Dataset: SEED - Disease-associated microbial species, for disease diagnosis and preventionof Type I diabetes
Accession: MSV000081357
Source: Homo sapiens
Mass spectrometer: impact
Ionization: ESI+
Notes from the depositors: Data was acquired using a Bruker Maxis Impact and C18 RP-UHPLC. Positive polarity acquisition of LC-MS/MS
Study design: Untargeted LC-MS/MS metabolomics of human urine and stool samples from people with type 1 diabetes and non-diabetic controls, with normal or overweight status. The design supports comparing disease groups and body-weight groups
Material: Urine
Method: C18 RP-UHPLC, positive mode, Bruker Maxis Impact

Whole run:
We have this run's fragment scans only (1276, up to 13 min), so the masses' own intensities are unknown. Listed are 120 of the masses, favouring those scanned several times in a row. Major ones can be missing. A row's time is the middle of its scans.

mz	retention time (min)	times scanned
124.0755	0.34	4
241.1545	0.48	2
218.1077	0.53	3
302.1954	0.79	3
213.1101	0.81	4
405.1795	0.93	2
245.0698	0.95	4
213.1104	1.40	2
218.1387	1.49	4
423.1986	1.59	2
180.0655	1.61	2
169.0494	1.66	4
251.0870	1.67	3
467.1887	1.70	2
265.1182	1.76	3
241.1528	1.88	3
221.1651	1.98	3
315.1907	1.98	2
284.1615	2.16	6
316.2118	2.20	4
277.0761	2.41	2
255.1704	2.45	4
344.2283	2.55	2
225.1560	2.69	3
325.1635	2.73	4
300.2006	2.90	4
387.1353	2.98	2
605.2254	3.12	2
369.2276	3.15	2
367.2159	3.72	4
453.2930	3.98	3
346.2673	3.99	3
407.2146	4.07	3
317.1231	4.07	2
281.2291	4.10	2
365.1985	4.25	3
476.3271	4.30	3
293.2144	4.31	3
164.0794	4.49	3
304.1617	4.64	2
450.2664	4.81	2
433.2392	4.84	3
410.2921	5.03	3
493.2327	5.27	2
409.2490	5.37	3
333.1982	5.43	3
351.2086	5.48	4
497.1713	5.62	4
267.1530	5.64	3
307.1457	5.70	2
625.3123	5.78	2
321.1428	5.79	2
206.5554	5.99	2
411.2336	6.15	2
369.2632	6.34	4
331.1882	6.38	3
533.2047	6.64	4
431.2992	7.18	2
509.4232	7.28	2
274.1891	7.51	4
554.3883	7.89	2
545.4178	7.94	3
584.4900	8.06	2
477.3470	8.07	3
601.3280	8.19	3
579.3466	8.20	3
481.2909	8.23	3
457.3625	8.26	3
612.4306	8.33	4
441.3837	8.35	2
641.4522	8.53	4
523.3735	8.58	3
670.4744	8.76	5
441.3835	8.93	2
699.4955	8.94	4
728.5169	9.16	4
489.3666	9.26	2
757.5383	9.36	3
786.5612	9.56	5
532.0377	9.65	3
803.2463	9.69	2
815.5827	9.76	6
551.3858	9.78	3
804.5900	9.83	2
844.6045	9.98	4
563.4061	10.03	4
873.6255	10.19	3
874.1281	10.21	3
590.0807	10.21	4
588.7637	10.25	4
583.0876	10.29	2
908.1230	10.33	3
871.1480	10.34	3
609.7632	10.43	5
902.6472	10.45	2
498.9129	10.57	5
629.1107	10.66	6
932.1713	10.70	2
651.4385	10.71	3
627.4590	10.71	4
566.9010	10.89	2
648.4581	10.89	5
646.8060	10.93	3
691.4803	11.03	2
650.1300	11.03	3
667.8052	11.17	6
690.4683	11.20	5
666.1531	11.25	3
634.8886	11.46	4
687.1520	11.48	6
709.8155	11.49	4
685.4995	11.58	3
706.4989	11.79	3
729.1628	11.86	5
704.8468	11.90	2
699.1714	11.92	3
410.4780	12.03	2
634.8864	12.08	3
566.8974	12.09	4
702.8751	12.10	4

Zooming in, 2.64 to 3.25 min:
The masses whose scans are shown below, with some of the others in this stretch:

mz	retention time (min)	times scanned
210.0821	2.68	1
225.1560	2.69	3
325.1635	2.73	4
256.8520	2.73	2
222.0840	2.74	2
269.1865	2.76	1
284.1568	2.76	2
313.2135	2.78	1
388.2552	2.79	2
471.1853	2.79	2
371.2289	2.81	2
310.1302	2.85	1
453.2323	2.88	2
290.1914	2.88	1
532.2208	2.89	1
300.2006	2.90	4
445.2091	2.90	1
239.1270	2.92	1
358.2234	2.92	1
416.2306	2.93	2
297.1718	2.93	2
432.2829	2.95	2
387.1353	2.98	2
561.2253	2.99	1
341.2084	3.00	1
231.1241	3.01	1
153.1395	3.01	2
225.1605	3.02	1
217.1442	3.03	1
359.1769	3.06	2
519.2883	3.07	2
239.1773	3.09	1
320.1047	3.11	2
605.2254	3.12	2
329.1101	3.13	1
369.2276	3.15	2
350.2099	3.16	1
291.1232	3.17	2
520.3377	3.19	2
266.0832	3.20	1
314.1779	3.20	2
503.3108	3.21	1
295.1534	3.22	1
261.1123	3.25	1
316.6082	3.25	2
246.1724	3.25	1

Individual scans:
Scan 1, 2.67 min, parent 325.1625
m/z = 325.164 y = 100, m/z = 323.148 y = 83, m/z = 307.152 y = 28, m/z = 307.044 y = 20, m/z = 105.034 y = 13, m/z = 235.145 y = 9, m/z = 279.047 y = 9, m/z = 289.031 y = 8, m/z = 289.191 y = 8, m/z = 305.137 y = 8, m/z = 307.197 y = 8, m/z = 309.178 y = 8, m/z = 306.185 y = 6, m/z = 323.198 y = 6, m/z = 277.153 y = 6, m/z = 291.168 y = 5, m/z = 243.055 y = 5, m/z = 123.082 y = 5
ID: Tentative composition C17H25O6+. The call may need more than this one scan.

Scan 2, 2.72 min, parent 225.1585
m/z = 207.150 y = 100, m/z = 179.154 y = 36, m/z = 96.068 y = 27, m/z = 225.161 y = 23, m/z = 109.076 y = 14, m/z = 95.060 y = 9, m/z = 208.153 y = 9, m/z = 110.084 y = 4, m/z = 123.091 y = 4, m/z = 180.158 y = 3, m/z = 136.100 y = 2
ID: [M+H]+ of C12H20N2O2; best candidate, uncertain: 8-(1-methylimidazol-2-yl)octanoic acid, Cn1ccnc1CCCCCCCC(=O)O.
Ranked candidates for C12H20N2O2 [M+H]+: 50% 8-(1-methylimidazol-2-yl)octanoic acid, Cn1ccnc1CCCCCCCC(=O)O; 50% other
Assigned peaks: 95.060: C5H7N2+; 109.076: C6H9N2+; 179.154: C11H19N2+; 207.150: C12H19N2O+; 225.161: C12H21N2O2+ (precursor)

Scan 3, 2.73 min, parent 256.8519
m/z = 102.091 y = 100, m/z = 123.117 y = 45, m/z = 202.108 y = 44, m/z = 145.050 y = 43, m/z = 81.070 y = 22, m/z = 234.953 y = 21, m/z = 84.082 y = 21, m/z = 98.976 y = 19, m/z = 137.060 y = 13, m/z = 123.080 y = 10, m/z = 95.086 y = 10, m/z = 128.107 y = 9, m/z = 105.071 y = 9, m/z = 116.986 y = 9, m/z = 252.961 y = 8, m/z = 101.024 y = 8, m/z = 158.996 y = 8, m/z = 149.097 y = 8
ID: Formula: undetermined. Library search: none.

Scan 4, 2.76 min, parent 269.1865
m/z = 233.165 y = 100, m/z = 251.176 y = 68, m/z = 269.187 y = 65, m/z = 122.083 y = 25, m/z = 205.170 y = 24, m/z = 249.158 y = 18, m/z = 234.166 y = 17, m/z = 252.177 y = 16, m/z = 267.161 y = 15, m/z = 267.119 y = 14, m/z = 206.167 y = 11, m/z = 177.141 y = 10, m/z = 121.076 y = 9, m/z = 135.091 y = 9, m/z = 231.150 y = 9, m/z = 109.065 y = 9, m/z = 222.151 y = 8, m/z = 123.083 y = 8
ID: Tentative composition C14H25N2O3+.
Assigned peaks: 109.065: C7H9O+; 121.076: C7H9N2+; 135.091: C8H11N2+; 205.170: C13H21N2+; 222.151: C13H20NO2+; 233.165: C14H21N2O+; 251.176: C14H23N2O2+; 269.187: C14H25N2O3+ (precursor)

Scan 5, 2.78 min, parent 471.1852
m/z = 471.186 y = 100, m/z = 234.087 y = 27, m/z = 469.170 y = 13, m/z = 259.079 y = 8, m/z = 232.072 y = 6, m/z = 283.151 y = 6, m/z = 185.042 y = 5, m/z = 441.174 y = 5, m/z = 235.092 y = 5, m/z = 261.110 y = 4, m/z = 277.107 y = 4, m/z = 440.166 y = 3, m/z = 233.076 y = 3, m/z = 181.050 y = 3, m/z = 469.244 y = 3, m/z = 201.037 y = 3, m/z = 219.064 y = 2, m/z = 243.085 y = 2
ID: C20H32NaO11+; most likely C20H32O11 as [M+Na]+. No structure assigned. This scan alone may not settle the call.
Ranked candidates for C20H32O11 [M+Na]+: 10% COc1cc(CCCO)cc(OC)c1OC(CO)COC1OC(CO)C(O)C(O)C1O (in silico); 3% COc1cc(OC(CO)COC2OC(CO)C(O)C(O)C2O)c(OC)cc1CCCO; 87% other
Assigned peaks: 181.050: C9H9O4+; 185.042: C6H10NaO5+; 201.037: C6H10NaO6+; 261.110: C13H18NaO4+; 277.107: C13H18NaO5+; 441.174: C19H30NaO10+; 471.186: C20H32NaO11+ (precursor)

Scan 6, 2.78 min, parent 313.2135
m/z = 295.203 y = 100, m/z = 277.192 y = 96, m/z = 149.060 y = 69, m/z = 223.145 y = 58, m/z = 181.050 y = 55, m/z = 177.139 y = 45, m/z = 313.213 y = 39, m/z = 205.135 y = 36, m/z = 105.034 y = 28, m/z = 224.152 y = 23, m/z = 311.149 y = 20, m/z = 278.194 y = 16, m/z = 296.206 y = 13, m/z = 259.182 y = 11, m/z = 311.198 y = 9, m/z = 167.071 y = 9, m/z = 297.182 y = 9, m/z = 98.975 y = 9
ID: Tentative composition C16H29N2O4+.
Ranked candidates for C16H28N2O4 [M+H]+: 24% 3-[3,5,6-tris(3-hydroxypropyl)pyrazin-2-yl]propan-1-ol, OCCCc1nc(CCCO)c(CCCO)nc1CCCO; 16% 2-[5-(3,4-dihydroxyhexan-2-yl)pyrazin-2-yl]hexane-3,4-diol, CCC(O)C(O)C(C)c1cnc(C(C)C(O)C(O)CC)cn1; 5% 3-[3,5,6-tris(3-hydroxypropyl)pyridazin-4-yl]propan-1-ol, OCCCc1nnc(CCCO)c(CCCO)c1CCCO; 5% 1-[3,5,6-tris(1-hydroxypropyl)pyridazin-4-yl]propan-1-ol, CCC(O)c1nnc(C(O)CC)c(C(O)CC)c1C(O)CC; 50% other
Assigned peaks: 105.034: C7H5O+; 149.060: C9H9O2+; 167.071: C9H11O3+; 177.139: C11H17N2+; 223.145: C12H19N2O2+; 259.182: C16H23N2O+; 277.192: C16H25N2O2+; 295.203: C16H27N2O3+; 297.182: C15H25N2O4+; 313.213: C16H29N2O4+ (precursor)

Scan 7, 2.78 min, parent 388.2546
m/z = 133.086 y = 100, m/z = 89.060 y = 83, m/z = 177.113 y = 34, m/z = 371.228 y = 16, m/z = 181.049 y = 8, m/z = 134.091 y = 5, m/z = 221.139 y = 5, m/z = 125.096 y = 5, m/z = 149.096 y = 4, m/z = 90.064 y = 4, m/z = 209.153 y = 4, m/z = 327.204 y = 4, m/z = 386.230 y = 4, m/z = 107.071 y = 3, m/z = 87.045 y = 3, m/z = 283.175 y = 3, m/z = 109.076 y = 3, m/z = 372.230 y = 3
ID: Likely Octaethylene glycol, OCCOCCOCCOCCOCCOCCOCCOCCO (C16H34O9, [M+NH4]+). Class: Organooxygen compounds.
Ranked candidates for C16H34O9 [M+NH4]+: 87% Octaethylene glycol, OCCOCCOCCOCCOCCOCCOCCOCCO; 13% other
Assigned peaks: 89.060: C4H9O2+ from *CCOCCO; 125.096: C8H13O+; 133.086: C6H13O3+ from *CCOCCOCCO; 149.096: C10H13O+; 177.113: C8H17O4+ from *CCOCCOCCOCCO; 181.049: C9H9O4+; 209.153: C13H21O2+; 371.228: C16H35O9+

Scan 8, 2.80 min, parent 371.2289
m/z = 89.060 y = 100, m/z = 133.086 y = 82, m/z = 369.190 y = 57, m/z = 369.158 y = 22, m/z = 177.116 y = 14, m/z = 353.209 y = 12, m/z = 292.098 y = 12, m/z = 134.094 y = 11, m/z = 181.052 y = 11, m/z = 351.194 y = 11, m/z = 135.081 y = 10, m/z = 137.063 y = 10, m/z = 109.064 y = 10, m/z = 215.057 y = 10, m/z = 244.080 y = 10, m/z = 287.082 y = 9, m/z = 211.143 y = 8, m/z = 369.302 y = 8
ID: Elutes with scan 7, and together they fit one molecule, C16H34O9, as [M+NH4]+ there and [M+H]+ here. [M+H]+ of C16H34O9; best candidate, uncertain: Octaethylene glycol, OCCOCCOCCOCCOCCOCCOCCOCCO. This scan alone may not settle the call.
Ranked candidates for C16H34O9 [M+H]+: 64% Octaethylene glycol, OCCOCCOCCOCCOCCOCCOCCOCCO; 36% other
Assigned peaks: 89.060: C4H9O2+; 109.064: C7H9O+; 133.086: C6H13O3+; 135.081: C9H11O+

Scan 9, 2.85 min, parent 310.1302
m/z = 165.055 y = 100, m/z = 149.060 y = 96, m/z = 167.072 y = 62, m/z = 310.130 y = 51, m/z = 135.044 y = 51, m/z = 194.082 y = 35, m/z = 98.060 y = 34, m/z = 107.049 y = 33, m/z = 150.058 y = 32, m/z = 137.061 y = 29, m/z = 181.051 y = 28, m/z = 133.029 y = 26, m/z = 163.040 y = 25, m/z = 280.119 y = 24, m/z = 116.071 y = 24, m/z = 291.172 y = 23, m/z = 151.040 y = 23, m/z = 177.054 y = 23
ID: C15H20NO6+; most likely C15H19NO6 as [M+H]+. No structure assigned.
Assigned peaks: 98.060: C5H8NO+; 107.049: C7H7O+; 116.071: C5H10NO2+; 133.029: C8H5O2+; 135.044: C8H7O2+; 137.061: C8H9O2+; 149.060: C9H9O2+; 151.040: C8H7O3+; 163.040: C9H7O3+; 165.055: C9H9O3+; 167.072: C9H11O3+; 177.054: C10H9O3+; 181.051: C9H9O4+; 194.082: C10H12NO3+; 280.119: C14H18NO5+; 310.130: C15H20NO6+ (precursor)

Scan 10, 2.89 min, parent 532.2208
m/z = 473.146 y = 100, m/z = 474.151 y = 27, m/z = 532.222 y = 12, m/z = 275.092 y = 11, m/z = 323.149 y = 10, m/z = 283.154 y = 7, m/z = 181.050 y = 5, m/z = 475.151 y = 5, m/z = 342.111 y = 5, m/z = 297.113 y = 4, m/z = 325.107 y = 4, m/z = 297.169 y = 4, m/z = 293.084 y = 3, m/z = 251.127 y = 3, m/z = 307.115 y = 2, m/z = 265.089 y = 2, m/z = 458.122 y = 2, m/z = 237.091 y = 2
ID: Losses from the precursor: C3H9N to 473.146. Ranked ion formulas (unconfirmed): C27H34NO10+, score 0.11. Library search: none.

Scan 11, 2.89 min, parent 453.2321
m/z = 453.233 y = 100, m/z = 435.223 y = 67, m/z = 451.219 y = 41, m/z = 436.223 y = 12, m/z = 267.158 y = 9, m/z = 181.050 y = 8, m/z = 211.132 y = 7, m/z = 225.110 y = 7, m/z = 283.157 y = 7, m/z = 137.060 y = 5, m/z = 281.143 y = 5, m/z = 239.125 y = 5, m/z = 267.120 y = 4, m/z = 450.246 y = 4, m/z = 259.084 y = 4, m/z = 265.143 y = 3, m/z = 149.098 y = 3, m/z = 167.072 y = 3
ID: Losses from the precursor: H2O to 435.223. Ranked ion formulas (unconfirmed): C25H30FN4O3+, score 0.13. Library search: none.

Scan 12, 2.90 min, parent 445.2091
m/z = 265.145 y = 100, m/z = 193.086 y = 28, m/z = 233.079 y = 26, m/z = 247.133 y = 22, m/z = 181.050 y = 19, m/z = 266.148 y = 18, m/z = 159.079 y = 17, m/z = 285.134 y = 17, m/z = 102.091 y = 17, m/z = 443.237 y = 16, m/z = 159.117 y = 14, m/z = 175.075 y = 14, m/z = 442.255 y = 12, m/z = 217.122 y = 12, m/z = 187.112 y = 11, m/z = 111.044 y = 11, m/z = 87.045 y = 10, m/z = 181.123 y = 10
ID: [M+H]+ of C21H32O10; a weak lead is dihydrophaseic acid 4-O-glucoside, CC(C=CC1(O)C2(C)COC1(C)CC(OC1OC(CO)C(O)C(O)C1O)C2)=CC(=O)O or something close to it.
Assigned peaks: 87.045: C4H7O2+; 111.044: C6H7O2+; 159.079: C11H11O+; 159.117: C12H15+; 175.075: C11H11O2+; 181.050: C9H9O4+; 181.123: C11H17O2+; 187.112: C13H15O+; 193.086: C11H13O3+; 217.122: C14H17O2+; 233.079: C13H13O4+; 247.133: C15H19O3+; 265.145: C15H21O4+; 285.134: C14H21O6+

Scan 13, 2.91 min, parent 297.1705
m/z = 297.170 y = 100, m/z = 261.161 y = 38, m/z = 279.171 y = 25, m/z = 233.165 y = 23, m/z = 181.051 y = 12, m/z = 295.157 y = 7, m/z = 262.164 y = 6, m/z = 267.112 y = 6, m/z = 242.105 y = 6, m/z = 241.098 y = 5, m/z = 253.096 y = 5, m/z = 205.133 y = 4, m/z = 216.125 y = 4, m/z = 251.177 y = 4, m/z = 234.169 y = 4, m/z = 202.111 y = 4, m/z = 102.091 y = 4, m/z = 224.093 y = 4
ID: Formula: undetermined. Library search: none.

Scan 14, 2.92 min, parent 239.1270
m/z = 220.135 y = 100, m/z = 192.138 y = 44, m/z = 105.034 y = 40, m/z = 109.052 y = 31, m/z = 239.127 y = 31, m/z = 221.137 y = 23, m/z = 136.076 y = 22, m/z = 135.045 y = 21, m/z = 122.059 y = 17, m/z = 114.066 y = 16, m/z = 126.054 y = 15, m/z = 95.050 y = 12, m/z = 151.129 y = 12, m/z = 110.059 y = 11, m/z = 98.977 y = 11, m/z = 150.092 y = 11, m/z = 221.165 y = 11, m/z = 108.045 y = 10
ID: Tentative composition C13H19O4+. This scan alone may not settle the call. Much of the strong signal is not assigned to this ion.

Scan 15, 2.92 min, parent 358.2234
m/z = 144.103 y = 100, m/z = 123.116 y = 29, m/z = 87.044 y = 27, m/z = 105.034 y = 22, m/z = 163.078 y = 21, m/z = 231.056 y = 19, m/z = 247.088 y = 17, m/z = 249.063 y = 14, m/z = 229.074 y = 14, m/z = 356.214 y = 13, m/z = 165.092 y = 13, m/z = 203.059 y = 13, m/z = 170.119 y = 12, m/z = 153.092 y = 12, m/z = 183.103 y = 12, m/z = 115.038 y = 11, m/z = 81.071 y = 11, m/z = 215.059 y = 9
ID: Small ions: 170.119 C9H16NO2+, 87.044 C4H7O2+, 81.071 C6H9+. Formula: undetermined. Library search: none.

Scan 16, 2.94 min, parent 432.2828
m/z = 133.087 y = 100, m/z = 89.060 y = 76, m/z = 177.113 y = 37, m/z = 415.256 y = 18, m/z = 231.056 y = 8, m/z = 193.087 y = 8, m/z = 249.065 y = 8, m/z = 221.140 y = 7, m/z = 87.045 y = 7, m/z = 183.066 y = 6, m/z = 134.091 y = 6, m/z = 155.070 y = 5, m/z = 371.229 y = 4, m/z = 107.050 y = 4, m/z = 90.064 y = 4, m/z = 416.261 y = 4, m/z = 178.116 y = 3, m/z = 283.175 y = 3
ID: Likely Nonaethylene glycol, OCCOCCOCCOCCOCCOCCOCCOCCOCCO (C18H38O10, [M+NH4]+). Class: Organooxygen compounds.
Ranked candidates for C18H38O10 [M+NH4]+: 85% Nonaethylene glycol, OCCOCCOCCOCCOCCOCCOCCOCCOCCO; 15% other
Assigned peaks: 87.045: C4H7O2+; 89.060: C4H9O2+ from *CCOCCO; 107.050: C7H7O+; 133.087: C6H13O3+ from *CCOCCOCCO; 155.070: C8H11O3+; 177.113: C8H17O4+ from *CCOCCOCCOCCO; 183.066: C9H11O4+; 193.087: C11H13O3+; 221.140: C10H21O5+ from *CCOCCOCCOCCOCCO; 371.229: C16H35O9+ from *OCCOCCOCCOCCOCCOCCOCCOCCO; 415.256: C18H39O10+

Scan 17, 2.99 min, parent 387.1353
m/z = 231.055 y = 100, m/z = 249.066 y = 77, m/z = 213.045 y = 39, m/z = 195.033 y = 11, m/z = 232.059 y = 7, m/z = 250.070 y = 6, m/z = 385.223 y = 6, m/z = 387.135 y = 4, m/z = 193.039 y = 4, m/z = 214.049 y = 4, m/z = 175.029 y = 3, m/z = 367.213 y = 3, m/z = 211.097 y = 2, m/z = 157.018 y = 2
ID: Ranked ion formulas (unconfirmed): C20H20FN2O5+, score 0.10. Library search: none.

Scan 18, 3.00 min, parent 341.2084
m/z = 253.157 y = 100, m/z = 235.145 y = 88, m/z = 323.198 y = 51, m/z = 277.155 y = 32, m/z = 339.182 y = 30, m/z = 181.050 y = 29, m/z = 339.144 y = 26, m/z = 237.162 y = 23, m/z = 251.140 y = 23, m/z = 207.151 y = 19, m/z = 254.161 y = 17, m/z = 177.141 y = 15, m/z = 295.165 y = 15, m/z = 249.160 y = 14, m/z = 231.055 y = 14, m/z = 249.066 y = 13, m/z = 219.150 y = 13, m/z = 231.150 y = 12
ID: Losses from the precursor: H2O to 323.198, C2H6O to 295.165. Ranked ion formulas (unconfirmed): C17H29N2O5+, score 0.66. Top candidate: [M+H]+ of C17H28N2O5. Under C17H29N2O5+: fragments: 323.198 C17H27N2O4+, 295.165 C15H23N2O4+, 277.155 C15H21N2O3+, 253.157 C13H21N2O3+, 251.140 C13H19N2O3+, 249.160 C14H21N2O2+, 237.162 C13H21N2O2+, 235.145 C13H19N2O2+, 231.150 C14H19N2O+, 219.150 C13H19N2O+, 207.151 C12H19N2O+, 181.050 C9H9O4+, 177.141 C11H17N2+. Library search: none.

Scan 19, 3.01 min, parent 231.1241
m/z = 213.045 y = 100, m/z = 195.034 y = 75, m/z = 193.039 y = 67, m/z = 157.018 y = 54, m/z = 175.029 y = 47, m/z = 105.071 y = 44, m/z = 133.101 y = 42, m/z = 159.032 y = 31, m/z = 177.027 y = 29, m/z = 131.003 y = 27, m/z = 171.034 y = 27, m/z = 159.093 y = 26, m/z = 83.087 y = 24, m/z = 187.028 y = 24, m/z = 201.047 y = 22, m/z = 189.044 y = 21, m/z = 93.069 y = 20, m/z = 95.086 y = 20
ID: Tentative composition C11H19O5+. This scan alone may not settle the call. Much of the strong signal is not assigned to this ion.

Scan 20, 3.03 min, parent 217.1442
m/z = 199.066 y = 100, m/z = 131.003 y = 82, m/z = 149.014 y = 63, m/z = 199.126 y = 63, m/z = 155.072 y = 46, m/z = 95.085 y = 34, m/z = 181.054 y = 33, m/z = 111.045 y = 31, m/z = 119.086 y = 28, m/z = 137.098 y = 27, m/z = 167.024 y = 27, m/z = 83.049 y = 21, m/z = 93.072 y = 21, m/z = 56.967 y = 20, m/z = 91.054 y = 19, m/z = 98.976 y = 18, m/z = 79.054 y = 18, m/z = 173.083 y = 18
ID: Tentative composition C11H21O4+.

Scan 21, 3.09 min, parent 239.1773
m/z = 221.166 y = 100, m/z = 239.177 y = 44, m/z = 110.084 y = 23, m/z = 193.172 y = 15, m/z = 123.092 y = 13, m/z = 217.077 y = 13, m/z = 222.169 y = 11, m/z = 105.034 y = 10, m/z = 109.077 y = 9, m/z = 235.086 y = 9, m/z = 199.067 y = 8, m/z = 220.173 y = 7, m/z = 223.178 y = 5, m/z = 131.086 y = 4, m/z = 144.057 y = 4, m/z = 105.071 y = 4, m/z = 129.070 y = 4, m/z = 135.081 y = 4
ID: C13H23N2O2+; most likely C13H22N2O2 as [M+H]+. No structure assigned.
Assigned peaks: 105.034: C7H5O+; 109.077: C6H9N2+; 123.092: C7H11N2+; 131.086: C10H11+; 193.172: C12H21N2+; 221.166: C13H21N2O+; 239.177: C13H23N2O2+ (precursor)

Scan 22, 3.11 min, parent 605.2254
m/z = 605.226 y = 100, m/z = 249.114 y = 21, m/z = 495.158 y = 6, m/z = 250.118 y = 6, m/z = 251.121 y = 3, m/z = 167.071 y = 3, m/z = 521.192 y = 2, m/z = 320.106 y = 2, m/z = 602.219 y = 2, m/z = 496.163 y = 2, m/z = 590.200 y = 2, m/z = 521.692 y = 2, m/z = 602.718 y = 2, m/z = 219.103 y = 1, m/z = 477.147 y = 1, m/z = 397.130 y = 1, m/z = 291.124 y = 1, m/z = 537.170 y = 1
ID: [M+Na]+ of C28H38O13; probably Lyoniresinol 9'-glucoside, COc1cc(C2c3c(cc(OC)c(O)c3OC)CC(CO)C2COC2OC(CO)C(O)C(O)C2O)cc(OC)c1O or a near isomer.
Ranked candidates for C28H38O13 [M+Na]+: 45% Lyoniresinol 9'-glucoside, COc1cc(C2c3c(cc(OC)c(O)c3OC)CC(CO)C2COC2OC(CO)C(O)C(O)C2O)cc(OC)c1O; 12% Lyoniresinol 9-glucoside, COc1cc(C2c3c(cc(OC)c(O)c3OC)CC(COC3OC(CO)C(O)C(O)C3O)C2CO)cc(OC)c1O; 10% COc1cc(C2c3c(cc(OC)c(OC)c3O)CC(CO)C2COC2OC(CO)C(O)C(O)C2O)cc(OC)c1O; 7% COc1cc(C2c3cc(OC)c(OC4OC(CO)C(O)C(O)C4O)c(OC)c3CC(CO)C2CO)cc(OC)c1O; 7% COc1cc(C2c3cc(OC)c(O)c(OC)c3CC(CO)C2COC2OC(CO)C(O)C(O)C2O)cc(OC)c1O; 19% other
Assigned peaks: 167.071: C9H11O3+; 219.103: C13H15O3+; 249.114: C14H17O4+; 291.124: C16H19O5+; 605.226: C28H38NaO13+ (precursor)

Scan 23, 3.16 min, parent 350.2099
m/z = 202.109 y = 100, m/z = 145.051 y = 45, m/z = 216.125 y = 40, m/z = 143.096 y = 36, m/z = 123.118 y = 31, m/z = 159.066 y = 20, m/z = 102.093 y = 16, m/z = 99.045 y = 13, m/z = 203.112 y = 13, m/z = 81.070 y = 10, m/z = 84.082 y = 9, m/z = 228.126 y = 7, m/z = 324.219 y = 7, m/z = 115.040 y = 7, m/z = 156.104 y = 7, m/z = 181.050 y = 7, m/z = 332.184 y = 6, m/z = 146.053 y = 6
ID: Small ions: 123.118 C9H15+, 84.082 C5H10N+, 81.070 C6H9+. Formula: undetermined. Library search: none.

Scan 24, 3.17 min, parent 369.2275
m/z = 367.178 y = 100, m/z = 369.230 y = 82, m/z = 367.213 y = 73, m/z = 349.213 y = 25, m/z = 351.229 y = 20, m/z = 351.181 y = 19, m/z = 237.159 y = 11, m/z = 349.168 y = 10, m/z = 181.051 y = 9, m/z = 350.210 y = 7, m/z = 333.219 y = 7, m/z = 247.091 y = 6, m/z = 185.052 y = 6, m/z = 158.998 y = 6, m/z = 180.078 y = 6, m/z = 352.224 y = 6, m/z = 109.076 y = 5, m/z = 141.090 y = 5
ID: Tentative composition C18H34NaO6+. This scan alone may not settle the call.

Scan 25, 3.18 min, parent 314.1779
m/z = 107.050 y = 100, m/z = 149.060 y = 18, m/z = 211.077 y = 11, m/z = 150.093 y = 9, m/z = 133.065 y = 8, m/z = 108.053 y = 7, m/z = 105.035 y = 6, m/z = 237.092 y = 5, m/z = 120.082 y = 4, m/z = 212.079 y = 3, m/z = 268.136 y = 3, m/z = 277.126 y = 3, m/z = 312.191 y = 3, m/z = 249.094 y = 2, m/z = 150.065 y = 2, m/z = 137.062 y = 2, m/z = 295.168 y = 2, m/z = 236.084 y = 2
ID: Composition C19H24NO3+; not identified further.
Assigned peaks: 105.035: C7H5O+; 107.050: C7H7O+; 120.082: C8H10N+; 133.065: C9H9O+; 149.060: C9H9O2+; 150.093: C9H12NO+; 211.077: C14H11O2+; 237.092: C16H13O2+

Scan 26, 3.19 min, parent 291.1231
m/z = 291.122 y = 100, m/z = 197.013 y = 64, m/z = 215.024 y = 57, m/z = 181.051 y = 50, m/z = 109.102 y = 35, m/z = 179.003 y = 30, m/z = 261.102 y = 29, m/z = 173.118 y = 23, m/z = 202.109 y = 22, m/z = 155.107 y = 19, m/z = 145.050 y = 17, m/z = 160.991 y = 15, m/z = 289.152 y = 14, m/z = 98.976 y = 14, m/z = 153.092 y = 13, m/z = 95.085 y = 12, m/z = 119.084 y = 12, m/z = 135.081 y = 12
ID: Small ions: 109.102 C8H13+. Formula: undetermined. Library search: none.

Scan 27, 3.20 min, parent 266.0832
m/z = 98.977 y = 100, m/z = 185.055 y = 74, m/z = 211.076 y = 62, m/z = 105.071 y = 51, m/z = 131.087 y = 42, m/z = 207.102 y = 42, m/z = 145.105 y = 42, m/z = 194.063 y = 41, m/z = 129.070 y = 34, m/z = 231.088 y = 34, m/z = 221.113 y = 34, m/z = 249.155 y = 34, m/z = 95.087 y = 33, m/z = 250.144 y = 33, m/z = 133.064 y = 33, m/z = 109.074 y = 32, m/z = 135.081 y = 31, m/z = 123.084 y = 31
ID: Small ions: 95.087 C7H11+. Formula: undetermined. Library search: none.

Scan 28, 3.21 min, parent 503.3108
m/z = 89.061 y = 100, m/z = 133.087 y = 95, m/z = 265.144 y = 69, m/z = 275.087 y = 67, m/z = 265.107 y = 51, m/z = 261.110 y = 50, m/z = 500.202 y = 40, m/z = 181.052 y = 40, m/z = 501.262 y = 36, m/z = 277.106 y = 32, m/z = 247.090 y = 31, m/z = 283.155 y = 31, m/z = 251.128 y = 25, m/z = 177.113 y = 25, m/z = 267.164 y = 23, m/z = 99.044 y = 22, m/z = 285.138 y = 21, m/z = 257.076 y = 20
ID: Likely undecaethylene glycol, OCCOCCOCCOCCOCCOCCOCCOCCOCCOCCOCCO (C22H46O12, [M+H]+). Class: Organooxygen compounds. This scan alone may not settle the call.
Ranked candidates for C22H46O12 [M+H]+: 79% undecaethylene glycol, OCCOCCOCCOCCOCCOCCOCCOCCOCCOCCOCCO; 21% other
Assigned peaks: 89.061: C4H9O2+ from *CCOCCO; 99.044: C5H7O2+; 133.087: C6H13O3+ from *CCOCCOCCO; 177.113: C8H17O4+ from *CCOCCOCCOCCO; 181.052: C9H9O4+; 251.128: C14H19O4+; 261.110: C15H17O4+; 265.107: C14H17O5+; 265.144: C15H21O4+

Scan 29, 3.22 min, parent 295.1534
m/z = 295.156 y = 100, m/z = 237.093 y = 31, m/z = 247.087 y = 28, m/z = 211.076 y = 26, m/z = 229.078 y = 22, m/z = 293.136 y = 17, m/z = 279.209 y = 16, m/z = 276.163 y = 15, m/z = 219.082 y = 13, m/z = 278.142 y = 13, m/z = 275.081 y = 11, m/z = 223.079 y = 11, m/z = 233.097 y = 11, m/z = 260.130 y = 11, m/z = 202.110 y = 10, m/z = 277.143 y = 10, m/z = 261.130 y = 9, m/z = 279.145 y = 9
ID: Losses from the precursor: H2O to 277.143. Formula: undetermined. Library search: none.

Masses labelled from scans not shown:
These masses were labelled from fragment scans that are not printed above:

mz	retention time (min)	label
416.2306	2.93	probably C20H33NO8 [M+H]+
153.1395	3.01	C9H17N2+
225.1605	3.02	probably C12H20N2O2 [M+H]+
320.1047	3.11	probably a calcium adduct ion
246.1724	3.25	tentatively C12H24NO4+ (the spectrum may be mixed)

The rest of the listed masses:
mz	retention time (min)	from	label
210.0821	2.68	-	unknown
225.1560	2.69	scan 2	tentatively 8-(1-methylimidazol-2-yl)octanoic acid, C12H20N2O2 [M+H]+
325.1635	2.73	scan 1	tentatively C17H25O6+
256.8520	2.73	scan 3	unknown
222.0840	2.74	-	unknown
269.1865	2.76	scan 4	tentatively C14H25N2O3+
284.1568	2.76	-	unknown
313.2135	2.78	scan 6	tentatively C16H29N2O4+
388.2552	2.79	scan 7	likely Octaethylene glycol, C16H34O9 [M+NH4]+, usually a lab contaminant
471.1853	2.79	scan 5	probably C20H32O11 [M+Na]+
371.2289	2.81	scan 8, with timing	probably [M+H]+ of the molecule that gives 388.2552 (likely Octaethylene glycol), usually a lab contaminant
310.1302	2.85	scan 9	probably C15H19NO6 [M+H]+
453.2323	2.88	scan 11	unknown
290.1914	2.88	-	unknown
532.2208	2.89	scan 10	unknown
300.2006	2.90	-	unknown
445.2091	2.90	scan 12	tentatively dihydrophaseic acid 4-O-glucoside or an isomer, C21H32O10 [M+H]+
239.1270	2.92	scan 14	tentatively C13H19O4+ (the spectrum may be mixed)
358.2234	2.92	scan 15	unknown
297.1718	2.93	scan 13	unknown
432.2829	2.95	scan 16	likely Nonaethylene glycol, C18H38O10 [M+NH4]+, usually a lab contaminant
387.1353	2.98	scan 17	unknown
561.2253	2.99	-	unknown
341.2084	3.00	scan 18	unknown
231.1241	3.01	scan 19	tentatively C11H19O5+ (the spectrum may be mixed)
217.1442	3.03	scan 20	tentatively C11H21O4+
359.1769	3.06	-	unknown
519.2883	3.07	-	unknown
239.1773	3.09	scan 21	probably C13H22N2O2 [M+H]+
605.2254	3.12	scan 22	likely Lyoniresinol 9'-glucoside or an isomer, C28H38O13 [M+Na]+
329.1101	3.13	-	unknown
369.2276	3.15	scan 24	tentatively C18H34NaO6+
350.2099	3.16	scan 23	unknown
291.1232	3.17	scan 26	unknown
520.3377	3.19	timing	probably [M+NH4]+ of the molecule that gives 503.3108 (likely undecaethylene glycol), usually a lab contaminant
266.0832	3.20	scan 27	unknown
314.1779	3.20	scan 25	C19H24NO3+
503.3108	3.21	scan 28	likely undecaethylene glycol, C22H46O12 [M+H]+, usually a lab contaminant
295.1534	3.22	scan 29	unknown
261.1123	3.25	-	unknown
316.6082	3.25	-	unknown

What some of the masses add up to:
- At 2.79 min, 2 masses probably come from one molecule, likely Octaethylene glycol (C16H34O9), usually a lab contaminant: 388.2552 [M+NH4]+ and 371.2289 [M+H]+.
- At 3.21 min, 2 masses probably come from one molecule, likely undecaethylene glycol (C22H46O12), usually a lab contaminant: 503.3108 [M+H]+ and 520.3377 [M+NH4]+.